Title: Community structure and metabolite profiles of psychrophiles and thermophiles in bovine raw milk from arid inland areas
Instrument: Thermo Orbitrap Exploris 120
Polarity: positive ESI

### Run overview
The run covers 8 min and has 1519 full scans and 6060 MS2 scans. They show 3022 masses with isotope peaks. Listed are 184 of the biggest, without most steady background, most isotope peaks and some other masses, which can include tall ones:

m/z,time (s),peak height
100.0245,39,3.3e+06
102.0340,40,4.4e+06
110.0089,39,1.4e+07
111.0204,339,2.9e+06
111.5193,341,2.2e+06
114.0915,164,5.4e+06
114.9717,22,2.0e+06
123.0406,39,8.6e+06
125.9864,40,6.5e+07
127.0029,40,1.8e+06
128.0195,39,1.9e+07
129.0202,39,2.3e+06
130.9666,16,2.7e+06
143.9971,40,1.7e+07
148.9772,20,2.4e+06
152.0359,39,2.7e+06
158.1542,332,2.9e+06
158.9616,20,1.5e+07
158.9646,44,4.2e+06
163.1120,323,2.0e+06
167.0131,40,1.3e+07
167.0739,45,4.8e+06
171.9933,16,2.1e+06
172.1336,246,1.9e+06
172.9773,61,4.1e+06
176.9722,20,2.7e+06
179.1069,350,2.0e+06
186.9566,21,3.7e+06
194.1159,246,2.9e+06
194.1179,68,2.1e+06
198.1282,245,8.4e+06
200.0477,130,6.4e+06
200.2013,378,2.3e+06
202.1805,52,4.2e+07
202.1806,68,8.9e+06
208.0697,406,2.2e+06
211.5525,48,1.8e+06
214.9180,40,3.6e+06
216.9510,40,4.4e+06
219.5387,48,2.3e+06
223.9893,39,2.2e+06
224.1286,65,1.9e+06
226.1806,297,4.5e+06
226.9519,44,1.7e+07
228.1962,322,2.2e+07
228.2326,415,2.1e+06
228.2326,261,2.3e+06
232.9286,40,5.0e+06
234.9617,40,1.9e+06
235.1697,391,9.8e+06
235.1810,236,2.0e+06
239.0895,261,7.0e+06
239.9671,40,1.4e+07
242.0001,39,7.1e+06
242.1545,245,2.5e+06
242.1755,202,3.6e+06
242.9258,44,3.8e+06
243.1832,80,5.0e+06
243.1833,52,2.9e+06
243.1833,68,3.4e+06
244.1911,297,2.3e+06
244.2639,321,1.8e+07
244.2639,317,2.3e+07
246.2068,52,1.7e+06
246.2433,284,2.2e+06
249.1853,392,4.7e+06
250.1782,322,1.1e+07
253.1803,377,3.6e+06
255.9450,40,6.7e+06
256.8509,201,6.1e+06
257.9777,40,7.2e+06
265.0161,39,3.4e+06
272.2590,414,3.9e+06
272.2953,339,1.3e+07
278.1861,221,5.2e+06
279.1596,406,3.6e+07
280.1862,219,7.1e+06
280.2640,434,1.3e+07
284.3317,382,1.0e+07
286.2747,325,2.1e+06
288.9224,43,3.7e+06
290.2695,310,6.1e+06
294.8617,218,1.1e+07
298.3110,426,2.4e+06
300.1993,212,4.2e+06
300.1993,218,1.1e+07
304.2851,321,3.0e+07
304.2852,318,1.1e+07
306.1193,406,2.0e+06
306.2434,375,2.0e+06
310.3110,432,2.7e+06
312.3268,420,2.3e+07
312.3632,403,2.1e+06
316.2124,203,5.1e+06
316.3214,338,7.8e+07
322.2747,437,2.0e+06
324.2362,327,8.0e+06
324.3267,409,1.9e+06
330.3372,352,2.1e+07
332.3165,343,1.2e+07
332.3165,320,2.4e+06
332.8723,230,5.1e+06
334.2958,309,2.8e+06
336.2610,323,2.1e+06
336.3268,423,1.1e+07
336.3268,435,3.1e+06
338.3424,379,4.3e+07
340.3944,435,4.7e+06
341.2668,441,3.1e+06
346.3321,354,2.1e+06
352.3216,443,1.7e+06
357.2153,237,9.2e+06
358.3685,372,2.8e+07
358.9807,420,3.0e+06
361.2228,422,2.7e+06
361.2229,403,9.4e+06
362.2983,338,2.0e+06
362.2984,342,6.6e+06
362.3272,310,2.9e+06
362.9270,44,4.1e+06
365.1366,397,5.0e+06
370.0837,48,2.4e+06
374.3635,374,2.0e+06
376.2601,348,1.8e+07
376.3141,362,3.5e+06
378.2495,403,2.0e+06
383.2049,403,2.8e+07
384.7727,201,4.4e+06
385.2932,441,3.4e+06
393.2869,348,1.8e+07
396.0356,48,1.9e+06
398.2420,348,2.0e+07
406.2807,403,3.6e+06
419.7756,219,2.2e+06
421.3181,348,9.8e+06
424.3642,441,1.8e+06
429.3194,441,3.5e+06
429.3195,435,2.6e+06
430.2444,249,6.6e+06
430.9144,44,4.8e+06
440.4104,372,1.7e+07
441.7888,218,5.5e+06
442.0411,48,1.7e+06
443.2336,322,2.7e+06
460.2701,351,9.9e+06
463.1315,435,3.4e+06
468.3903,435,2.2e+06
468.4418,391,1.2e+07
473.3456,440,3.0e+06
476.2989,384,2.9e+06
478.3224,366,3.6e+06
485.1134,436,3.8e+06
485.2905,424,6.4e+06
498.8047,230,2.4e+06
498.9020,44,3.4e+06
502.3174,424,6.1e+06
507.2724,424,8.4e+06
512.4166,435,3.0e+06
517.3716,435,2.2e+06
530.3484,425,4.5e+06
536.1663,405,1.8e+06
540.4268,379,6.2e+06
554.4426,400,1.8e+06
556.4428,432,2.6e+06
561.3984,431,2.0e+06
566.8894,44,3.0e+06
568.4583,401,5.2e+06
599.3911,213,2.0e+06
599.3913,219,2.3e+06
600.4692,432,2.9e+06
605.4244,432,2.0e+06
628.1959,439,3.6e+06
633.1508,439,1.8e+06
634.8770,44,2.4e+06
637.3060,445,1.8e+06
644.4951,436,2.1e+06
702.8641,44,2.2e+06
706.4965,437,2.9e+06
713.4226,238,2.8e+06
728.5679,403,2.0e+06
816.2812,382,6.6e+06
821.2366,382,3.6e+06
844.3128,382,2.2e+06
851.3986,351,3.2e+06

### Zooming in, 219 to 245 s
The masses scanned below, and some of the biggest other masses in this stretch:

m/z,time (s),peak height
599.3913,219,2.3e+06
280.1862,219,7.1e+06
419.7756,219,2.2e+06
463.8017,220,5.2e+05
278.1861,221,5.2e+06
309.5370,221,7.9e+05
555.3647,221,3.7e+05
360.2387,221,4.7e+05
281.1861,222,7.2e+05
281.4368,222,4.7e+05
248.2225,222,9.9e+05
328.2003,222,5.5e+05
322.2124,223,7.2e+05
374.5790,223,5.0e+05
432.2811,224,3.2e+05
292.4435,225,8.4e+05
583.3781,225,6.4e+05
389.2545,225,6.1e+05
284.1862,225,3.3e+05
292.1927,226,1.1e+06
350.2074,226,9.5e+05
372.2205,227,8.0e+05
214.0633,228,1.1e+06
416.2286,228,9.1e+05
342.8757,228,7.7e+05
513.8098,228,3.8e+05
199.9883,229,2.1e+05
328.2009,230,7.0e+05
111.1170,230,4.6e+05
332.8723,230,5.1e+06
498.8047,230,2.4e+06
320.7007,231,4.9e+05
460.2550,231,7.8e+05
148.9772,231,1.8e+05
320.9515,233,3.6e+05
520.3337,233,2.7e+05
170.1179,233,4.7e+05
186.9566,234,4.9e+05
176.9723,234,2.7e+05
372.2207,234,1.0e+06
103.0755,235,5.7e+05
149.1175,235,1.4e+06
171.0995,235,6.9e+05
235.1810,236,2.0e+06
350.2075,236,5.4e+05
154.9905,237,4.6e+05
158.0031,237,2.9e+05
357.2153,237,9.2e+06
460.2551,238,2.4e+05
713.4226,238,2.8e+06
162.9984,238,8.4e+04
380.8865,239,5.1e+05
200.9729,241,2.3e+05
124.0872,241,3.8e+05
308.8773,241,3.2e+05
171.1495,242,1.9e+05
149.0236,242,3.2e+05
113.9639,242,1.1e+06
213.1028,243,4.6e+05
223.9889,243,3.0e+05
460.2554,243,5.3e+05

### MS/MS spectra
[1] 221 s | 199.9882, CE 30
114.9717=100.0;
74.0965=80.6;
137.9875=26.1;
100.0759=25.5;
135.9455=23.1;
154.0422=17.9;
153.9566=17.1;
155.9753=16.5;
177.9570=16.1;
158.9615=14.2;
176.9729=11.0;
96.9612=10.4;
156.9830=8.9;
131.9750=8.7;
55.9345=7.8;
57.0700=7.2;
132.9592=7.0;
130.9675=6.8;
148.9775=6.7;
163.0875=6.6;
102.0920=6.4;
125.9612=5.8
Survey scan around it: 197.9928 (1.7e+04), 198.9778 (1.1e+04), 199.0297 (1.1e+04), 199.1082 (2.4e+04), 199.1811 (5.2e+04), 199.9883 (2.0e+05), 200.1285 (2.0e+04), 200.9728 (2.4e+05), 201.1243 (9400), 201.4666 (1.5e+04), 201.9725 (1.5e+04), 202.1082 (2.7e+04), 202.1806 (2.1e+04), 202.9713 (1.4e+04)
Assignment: Likely inorganic or metal-containing ion. Confidence 0.80.

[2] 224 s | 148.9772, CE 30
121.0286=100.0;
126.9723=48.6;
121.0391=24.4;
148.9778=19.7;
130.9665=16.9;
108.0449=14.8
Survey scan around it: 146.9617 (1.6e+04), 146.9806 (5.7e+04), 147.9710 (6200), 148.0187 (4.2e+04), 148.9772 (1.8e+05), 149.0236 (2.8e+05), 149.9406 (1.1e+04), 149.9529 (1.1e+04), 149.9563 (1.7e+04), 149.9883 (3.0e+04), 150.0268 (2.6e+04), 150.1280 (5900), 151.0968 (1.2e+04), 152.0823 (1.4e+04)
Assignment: Likely iron adduct ion: FeC3H6N2Na+. Confidence 0.95. The spectrum may be mixed.

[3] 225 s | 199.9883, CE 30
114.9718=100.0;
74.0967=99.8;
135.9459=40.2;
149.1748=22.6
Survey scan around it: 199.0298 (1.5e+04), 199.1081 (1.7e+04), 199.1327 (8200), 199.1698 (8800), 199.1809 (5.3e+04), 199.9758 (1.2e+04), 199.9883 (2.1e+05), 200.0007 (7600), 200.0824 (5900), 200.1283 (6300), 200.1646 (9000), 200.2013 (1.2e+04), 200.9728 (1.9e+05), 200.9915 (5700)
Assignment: Likely iron adduct ion: FeC5H8N2O3+. This scan alone may not settle the call. Confidence 0.93.

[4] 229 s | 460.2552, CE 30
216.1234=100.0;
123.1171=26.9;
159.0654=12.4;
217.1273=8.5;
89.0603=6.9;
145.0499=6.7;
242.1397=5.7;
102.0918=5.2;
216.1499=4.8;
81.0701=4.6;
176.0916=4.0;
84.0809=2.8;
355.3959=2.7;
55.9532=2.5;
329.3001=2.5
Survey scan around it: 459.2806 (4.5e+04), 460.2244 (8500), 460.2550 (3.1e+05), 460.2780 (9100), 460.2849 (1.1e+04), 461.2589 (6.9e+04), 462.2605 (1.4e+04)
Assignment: Ion formula probably C22H38NO9+. Confidence 0.75.
Fragment ions:
m/z 242.1397 C12H20NO4+
m/z 216.1234 C10H18NO4+
m/z 159.0654 C7H11O4+
m/z 145.0499 C6H9O4+
m/z 123.1171 C9H15+
m/z 102.0918 C5H12NO+
m/z 89.0603 C4H9O2+
m/z 81.0701 C6H9+

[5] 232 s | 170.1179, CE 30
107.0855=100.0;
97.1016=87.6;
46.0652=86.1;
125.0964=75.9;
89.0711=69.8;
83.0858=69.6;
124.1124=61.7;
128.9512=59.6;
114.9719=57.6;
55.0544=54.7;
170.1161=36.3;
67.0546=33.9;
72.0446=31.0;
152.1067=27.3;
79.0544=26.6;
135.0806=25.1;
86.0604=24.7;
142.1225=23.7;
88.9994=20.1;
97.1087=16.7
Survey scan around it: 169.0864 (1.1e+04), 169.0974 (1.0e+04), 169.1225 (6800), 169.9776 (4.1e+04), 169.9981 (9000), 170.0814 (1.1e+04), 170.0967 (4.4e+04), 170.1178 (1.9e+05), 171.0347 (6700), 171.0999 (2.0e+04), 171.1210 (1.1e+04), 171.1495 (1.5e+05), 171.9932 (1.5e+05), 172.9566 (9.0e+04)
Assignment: Composition C9H16NO2+; not identified further. Confidence 1.00.
Fragment ions:
m/z 170.1161 C9H16NO2+ (precursor)
m/z 152.1067 C9H14NO+ loss of H2O
m/z 142.1225 C8H16NO+ loss of CO
m/z 135.0806 C9H11O+ loss of H2O + NH3
m/z 125.0964 C8H13O+ loss of CH3NO
m/z 124.1124 C8H14N+ loss of CH2O2
m/z 107.0855 C8H11+ loss of CH5NO2
m/z 97.1016 C7H13+ loss of C2H3NO2
m/z 86.0604 C4H8NO+ loss of C5H8O
m/z 83.0858 C6H11+ loss of C3H5NO2
m/z 79.0544 C6H7+ loss of C3H9NO2
m/z 72.0446 C3H6NO+ loss of C6H10O
m/z 67.0546 C5H7+
m/z 55.0544 C4H7+
m/z 46.0652 C2H8N+

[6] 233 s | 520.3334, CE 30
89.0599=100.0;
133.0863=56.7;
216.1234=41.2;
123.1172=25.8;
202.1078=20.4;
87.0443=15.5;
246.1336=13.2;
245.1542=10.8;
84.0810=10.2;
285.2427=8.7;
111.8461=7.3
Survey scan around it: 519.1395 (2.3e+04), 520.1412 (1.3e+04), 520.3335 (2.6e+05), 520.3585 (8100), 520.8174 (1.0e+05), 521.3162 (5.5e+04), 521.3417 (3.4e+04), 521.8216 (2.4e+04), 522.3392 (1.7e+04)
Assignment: Composition C22H50NO12+; not identified further. Confidence 0.98.
Fragment ions:
m/z 285.2427 C17H33O3+
m/z 246.1336 C11H20NO5+
m/z 245.1542 C16H21O2+
m/z 216.1234 C10H18NO4+
m/z 202.1078 C9H16NO4+
m/z 133.0863 C6H13O3+
m/z 123.1172 C9H15+
m/z 89.0599 C4H9O2+
m/z 87.0443 C4H7O2+

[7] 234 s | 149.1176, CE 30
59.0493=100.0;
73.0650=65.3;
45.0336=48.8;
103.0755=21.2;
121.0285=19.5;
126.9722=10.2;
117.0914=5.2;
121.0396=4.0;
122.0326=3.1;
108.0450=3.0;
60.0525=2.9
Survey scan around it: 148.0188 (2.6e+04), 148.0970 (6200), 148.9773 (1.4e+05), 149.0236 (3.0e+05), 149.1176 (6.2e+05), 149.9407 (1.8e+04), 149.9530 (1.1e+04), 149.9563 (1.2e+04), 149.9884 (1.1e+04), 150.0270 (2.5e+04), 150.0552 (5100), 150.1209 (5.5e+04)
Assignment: Ion C7H17O3+, likely [M+H]+ of C7H16O3; structure open. Confidence 0.99.
Chance of each structure for C7H16O3 [M+H]+:
1-ethoxy-2-(2-methoxyethoxy)ethane, CCOCCOCCOC 46%
none of these 54%
Fragment ions:
m/z 117.0914 C6H13O2+ loss of CH4O
m/z 103.0755 C5H11O2+ loss of C2H6O
m/z 73.0650 C4H9O+ loss of C3H8O2
m/z 59.0493 C3H7O+ loss of C4H10O2
m/z 45.0336 C2H5O+

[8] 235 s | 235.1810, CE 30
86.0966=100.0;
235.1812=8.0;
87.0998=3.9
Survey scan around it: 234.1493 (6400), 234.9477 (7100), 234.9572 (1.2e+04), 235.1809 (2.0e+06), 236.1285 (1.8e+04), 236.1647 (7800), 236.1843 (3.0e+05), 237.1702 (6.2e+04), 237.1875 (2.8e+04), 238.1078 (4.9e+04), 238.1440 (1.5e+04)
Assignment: Ion C14H23N2O+, likely [M+H]+ of C14H22N2O; structure open. Confidence 0.99.
Fragment ions:
m/z 235.1812 C14H23N2O+ (precursor)
m/z 86.0966 C5H12N+

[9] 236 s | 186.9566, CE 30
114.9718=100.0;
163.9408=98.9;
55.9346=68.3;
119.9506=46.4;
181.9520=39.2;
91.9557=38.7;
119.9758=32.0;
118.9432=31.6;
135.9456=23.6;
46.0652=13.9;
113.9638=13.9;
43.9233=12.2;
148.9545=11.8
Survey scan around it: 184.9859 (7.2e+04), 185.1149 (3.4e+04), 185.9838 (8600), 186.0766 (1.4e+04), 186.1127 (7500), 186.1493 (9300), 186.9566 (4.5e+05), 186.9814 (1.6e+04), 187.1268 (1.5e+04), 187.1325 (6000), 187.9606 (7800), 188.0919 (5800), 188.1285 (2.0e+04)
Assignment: Likely inorganic or metal-containing ion. Confidence 0.80.

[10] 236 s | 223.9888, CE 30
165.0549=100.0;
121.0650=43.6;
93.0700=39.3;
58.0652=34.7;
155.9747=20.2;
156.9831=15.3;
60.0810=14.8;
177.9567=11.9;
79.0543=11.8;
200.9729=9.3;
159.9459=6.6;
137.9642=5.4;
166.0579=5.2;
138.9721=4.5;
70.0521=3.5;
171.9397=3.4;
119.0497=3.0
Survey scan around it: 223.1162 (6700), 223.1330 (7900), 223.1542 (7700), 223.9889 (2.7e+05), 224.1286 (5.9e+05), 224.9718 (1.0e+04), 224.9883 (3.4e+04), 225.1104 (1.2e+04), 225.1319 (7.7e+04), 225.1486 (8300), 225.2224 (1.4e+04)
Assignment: Formula: undetermined. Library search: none. The spectrum may be mixed.

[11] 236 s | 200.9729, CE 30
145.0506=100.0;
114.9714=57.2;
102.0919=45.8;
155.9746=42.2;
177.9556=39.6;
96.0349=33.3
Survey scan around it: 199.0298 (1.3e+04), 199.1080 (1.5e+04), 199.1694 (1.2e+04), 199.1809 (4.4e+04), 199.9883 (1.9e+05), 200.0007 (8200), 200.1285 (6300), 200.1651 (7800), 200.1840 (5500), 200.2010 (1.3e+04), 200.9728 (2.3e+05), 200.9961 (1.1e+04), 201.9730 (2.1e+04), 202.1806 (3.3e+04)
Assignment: Likely inorganic or metal-containing ion. This scan alone may not settle the call. Confidence 0.78.

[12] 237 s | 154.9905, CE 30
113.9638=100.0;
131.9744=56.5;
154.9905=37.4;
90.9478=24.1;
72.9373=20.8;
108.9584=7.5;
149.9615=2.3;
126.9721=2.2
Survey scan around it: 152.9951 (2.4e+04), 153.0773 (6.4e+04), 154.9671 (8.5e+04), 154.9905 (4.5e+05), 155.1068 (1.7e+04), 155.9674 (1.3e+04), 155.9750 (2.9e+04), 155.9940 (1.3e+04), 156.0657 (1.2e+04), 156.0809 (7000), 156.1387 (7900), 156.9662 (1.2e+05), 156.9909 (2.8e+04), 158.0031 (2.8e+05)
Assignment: Likely inorganic or metal-containing ion. Confidence 0.80.

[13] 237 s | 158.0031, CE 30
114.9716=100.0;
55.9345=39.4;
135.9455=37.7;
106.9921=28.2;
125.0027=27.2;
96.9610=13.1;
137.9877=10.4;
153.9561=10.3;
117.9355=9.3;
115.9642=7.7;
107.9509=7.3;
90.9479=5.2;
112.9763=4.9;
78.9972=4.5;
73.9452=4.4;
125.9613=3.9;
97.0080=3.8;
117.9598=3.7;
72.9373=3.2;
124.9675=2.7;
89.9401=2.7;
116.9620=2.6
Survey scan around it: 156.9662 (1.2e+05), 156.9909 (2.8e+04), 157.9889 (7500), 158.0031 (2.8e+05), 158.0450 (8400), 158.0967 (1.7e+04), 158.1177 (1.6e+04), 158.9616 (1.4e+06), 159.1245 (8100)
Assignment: Likely inorganic or metal-containing ion. Confidence 0.80.

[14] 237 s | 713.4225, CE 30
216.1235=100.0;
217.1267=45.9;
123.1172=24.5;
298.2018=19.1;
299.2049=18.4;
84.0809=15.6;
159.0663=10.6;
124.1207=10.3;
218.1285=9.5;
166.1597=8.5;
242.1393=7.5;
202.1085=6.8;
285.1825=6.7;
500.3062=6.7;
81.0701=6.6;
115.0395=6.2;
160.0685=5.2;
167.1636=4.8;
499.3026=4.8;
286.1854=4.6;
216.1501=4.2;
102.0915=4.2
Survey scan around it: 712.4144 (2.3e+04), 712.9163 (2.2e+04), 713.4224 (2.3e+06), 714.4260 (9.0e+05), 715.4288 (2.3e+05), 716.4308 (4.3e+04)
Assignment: Ion formula probably C36H61N2O12+. Confidence 0.67.
Fragment ions:
m/z 500.3062 C22H46NO11+
m/z 499.3026 C25H43N2O8+
m/z 298.2018 C16H28NO4+
m/z 242.1393 C12H20NO4+
m/z 216.1235 C10H18NO4+
m/z 202.1085 C9H16NO4+
m/z 166.1597 C11H20N+
m/z 159.0663 C7H11O4+
m/z 123.1172 C9H15+
m/z 115.0395 C5H7O3+
m/z 102.0915 C5H12NO+
m/z 84.0809 C5H10N+
m/z 81.0701 C6H9+

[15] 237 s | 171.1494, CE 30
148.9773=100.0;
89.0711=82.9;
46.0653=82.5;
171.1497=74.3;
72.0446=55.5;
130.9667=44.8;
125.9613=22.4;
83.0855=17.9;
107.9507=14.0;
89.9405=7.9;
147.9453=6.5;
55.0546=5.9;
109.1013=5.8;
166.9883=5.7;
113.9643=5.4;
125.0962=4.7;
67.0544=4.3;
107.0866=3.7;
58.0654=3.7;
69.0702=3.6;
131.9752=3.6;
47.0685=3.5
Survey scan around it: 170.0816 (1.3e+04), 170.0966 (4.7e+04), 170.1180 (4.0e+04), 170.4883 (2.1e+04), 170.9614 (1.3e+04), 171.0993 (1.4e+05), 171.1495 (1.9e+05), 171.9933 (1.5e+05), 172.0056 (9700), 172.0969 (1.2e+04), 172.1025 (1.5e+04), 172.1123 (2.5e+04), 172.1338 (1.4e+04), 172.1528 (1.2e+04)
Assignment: Ion formula probably C9H19N2O+. Confidence 0.86.
Fragment ions:
m/z 171.1497 C9H19N2O+ (precursor)
m/z 125.0962 C8H13O+ loss of CH6N2
m/z 109.1013 C8H13+ loss of CH6N2O
m/z 89.0711 C3H9N2O+ loss of C6H10
m/z 83.0855 C6H11+ loss of C3H8N2O
m/z 72.0446 C3H6NO+ loss of C6H13N
m/z 67.0544 C5H7+
m/z 55.0546 C4H7+
m/z 46.0653 C2H8N+

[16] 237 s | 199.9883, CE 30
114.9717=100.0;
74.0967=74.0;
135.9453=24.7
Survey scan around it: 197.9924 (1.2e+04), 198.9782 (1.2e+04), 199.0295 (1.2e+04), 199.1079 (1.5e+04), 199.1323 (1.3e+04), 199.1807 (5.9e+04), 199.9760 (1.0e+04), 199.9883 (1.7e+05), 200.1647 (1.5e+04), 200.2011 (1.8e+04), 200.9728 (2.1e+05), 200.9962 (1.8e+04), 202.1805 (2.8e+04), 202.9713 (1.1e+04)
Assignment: Likely iron adduct ion: FeC5H8N2O3+. This scan alone may not settle the call. Confidence 0.93.

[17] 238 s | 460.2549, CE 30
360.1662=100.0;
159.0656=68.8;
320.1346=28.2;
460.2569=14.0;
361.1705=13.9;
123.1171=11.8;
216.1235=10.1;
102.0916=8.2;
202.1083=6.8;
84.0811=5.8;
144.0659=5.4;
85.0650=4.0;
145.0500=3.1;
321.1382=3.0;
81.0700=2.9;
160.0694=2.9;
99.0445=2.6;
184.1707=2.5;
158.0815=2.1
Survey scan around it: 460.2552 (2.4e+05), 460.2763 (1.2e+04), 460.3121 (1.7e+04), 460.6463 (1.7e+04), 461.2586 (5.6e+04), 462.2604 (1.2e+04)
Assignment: Ion C22H38NO9+, likely [M+H]+ of C22H37NO9; structure open. Confidence 0.79.
Chance of each structure for C22H37NO9 [M+H]+:
COC(=O)CCC(=O)OCCOC(=O)CCC(=O)OCCN1C(C)(C)CC(O)CC1(C)C (in silico) 18%
none of these 82%
Fragment ions:
m/z 460.2569 C22H38NO9+ (precursor)
m/z 360.1662 C16H26NO8+
m/z 320.1346 C13H22NO8+
m/z 216.1235 C10H18NO4+
m/z 202.1083 C9H16NO4+
m/z 159.0656 C7H11O4+
m/z 144.0659 C6H10NO3+
m/z 123.1171 C9H15+
m/z 102.0916 C5H12NO+
m/z 84.0811 C5H10N+

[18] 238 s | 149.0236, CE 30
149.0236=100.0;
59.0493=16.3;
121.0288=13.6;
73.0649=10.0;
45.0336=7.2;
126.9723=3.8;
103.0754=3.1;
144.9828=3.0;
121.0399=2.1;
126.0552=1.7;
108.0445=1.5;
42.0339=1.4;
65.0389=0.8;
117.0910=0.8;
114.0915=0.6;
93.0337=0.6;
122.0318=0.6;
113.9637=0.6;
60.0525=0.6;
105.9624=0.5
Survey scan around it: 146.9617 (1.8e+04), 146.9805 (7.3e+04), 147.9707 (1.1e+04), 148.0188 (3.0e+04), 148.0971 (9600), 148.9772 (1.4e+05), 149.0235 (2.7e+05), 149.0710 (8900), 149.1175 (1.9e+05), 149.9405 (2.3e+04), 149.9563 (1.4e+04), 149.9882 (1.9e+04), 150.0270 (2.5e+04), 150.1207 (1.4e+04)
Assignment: Ion formula probably C8H5O3+. Possibly formed in the source. The spectrum may be mixed.

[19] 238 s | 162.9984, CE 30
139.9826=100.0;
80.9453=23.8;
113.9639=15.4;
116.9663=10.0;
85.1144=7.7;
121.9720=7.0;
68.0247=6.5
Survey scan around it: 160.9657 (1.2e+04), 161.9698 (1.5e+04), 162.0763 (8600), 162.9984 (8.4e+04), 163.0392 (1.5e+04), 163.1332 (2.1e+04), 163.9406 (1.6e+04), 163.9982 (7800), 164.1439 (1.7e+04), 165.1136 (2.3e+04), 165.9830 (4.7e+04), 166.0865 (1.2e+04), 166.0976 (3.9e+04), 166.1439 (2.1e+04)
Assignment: Likely inorganic or metal-containing ion. Confidence 0.80.

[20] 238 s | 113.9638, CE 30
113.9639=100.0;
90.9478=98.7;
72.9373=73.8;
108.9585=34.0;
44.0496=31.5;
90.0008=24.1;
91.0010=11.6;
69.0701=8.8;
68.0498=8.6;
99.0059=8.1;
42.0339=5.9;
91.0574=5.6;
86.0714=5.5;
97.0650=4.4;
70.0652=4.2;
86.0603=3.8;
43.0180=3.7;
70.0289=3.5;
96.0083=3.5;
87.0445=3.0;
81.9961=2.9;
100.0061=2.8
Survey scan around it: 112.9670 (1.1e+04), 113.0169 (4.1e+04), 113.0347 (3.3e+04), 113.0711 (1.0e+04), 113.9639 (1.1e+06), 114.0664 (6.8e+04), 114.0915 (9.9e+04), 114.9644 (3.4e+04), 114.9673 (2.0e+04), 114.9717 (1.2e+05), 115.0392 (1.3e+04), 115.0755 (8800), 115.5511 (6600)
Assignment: Likely iron adduct ion: FeC2H4NO+. Confidence 0.97.

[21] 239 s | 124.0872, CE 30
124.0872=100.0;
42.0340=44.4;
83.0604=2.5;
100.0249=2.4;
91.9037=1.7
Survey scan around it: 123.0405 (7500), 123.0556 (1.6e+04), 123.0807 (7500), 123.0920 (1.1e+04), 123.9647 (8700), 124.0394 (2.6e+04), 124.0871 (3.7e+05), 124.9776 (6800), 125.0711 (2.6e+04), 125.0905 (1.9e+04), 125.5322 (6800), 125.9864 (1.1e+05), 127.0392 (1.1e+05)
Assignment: Tentatively 3,3'-Iminobispropanenitrile, N#CCCNCCC#N (C6H9N3, [M+H]+). Confidence 0.60. Likely class: Organonitrogen compounds.
Chance of each structure for C6H9N3 [M+H]+:
3,3'-Iminobispropanenitrile, N#CCCNCCC#N 60%
2-amino-4,6-dimethylpyrimidine, Cc1cc(C)nc(N)n1 6%
none of these 34%
Fragment ions:
m/z 124.0872 C6H10N3+ (precursor)
m/z 83.0604 C4H7N2+ loss of C2H3N
m/z 42.0340 C2H4N+ loss of C4H6N2

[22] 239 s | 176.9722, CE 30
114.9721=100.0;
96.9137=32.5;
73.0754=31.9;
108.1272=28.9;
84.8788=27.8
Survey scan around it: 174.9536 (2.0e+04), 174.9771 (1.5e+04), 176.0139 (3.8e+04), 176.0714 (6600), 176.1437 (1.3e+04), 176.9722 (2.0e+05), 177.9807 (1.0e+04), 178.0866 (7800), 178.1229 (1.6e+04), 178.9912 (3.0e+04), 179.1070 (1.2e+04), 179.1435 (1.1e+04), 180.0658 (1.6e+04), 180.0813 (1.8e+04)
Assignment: Likely inorganic or metal-containing ion. Confidence 0.65.

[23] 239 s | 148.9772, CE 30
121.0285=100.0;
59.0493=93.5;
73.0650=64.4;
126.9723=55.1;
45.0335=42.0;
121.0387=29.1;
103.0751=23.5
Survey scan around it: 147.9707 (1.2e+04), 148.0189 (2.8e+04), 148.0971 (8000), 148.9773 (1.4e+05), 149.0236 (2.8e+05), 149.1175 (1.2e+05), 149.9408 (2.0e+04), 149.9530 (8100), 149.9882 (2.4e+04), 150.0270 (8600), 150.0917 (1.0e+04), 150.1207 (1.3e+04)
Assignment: Formula: undetermined. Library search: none. The spectrum may be mixed.

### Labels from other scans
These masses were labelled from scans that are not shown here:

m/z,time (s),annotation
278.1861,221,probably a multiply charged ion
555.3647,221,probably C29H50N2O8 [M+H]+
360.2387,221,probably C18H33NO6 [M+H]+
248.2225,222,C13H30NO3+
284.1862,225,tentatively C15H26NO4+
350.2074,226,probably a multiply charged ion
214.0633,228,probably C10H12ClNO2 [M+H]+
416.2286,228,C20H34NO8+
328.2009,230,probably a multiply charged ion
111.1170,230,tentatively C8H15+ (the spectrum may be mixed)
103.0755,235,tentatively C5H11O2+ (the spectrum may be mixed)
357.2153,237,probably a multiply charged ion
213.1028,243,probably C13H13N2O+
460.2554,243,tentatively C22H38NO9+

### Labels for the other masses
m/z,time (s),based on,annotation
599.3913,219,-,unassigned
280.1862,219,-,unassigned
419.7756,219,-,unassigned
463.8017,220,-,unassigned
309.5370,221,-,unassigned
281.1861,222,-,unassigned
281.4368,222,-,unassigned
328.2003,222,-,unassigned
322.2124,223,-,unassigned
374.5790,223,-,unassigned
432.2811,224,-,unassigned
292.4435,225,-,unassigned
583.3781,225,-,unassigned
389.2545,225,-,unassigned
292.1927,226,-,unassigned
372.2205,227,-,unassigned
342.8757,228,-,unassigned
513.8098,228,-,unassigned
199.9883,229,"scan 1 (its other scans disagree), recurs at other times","probably an inorganic or metal-containing ion (perhaps background, or a peak's tail)"
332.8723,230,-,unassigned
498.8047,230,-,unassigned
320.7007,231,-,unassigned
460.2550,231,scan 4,tentatively C22H38NO9+
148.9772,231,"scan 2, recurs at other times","probably an iron adduct ion (perhaps background, or a peak's tail)"
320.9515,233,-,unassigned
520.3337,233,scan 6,C22H50NO12+
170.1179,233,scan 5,C9H16NO2+
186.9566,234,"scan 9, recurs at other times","probably an inorganic or metal-containing ion (perhaps background, or a peak's tail)"
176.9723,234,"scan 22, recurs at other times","probably an inorganic or metal-containing ion (perhaps background, or a peak's tail)"
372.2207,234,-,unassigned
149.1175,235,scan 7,probably C7H16O3 [M+H]+
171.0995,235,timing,probably [M+Na]+ of the molecule that gives 149.1175 (C7H16O3)
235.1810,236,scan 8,probably C14H22N2O [M+H]+
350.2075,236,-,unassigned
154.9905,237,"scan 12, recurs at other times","probably an inorganic or metal-containing ion (perhaps background, or a peak's tail)"
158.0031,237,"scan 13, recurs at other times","probably an inorganic or metal-containing ion (perhaps background, or a peak's tail)"
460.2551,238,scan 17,probably C22H37NO9 [M+H]+
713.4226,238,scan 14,tentatively C36H61N2O12+
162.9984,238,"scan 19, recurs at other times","probably an inorganic or metal-containing ion (perhaps background, or a peak's tail)"
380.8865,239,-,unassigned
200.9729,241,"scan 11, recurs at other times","probably an inorganic or metal-containing ion (perhaps background, or a peak's tail)"
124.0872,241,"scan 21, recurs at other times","tentatively 3,3'-Iminobispropanenitrile, C6H9N3 [M+H]+ (perhaps background, or a peak's tail)"
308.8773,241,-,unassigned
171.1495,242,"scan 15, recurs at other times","tentatively C9H19N2O+ (perhaps background, or a peak's tail)"
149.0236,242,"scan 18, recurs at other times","tentatively C8H5O3+ (the spectrum may be mixed) (perhaps background, or a peak's tail)"
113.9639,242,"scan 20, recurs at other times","probably an iron adduct ion (perhaps background, or a peak's tail)"
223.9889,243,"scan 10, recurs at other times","unassigned (perhaps background, or a peak's tail)"

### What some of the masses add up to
- At 235 s, 2 masses probably come from one molecule, C7H16O3: 149.1175 [M+H]+ and 171.0995 [M+Na]+.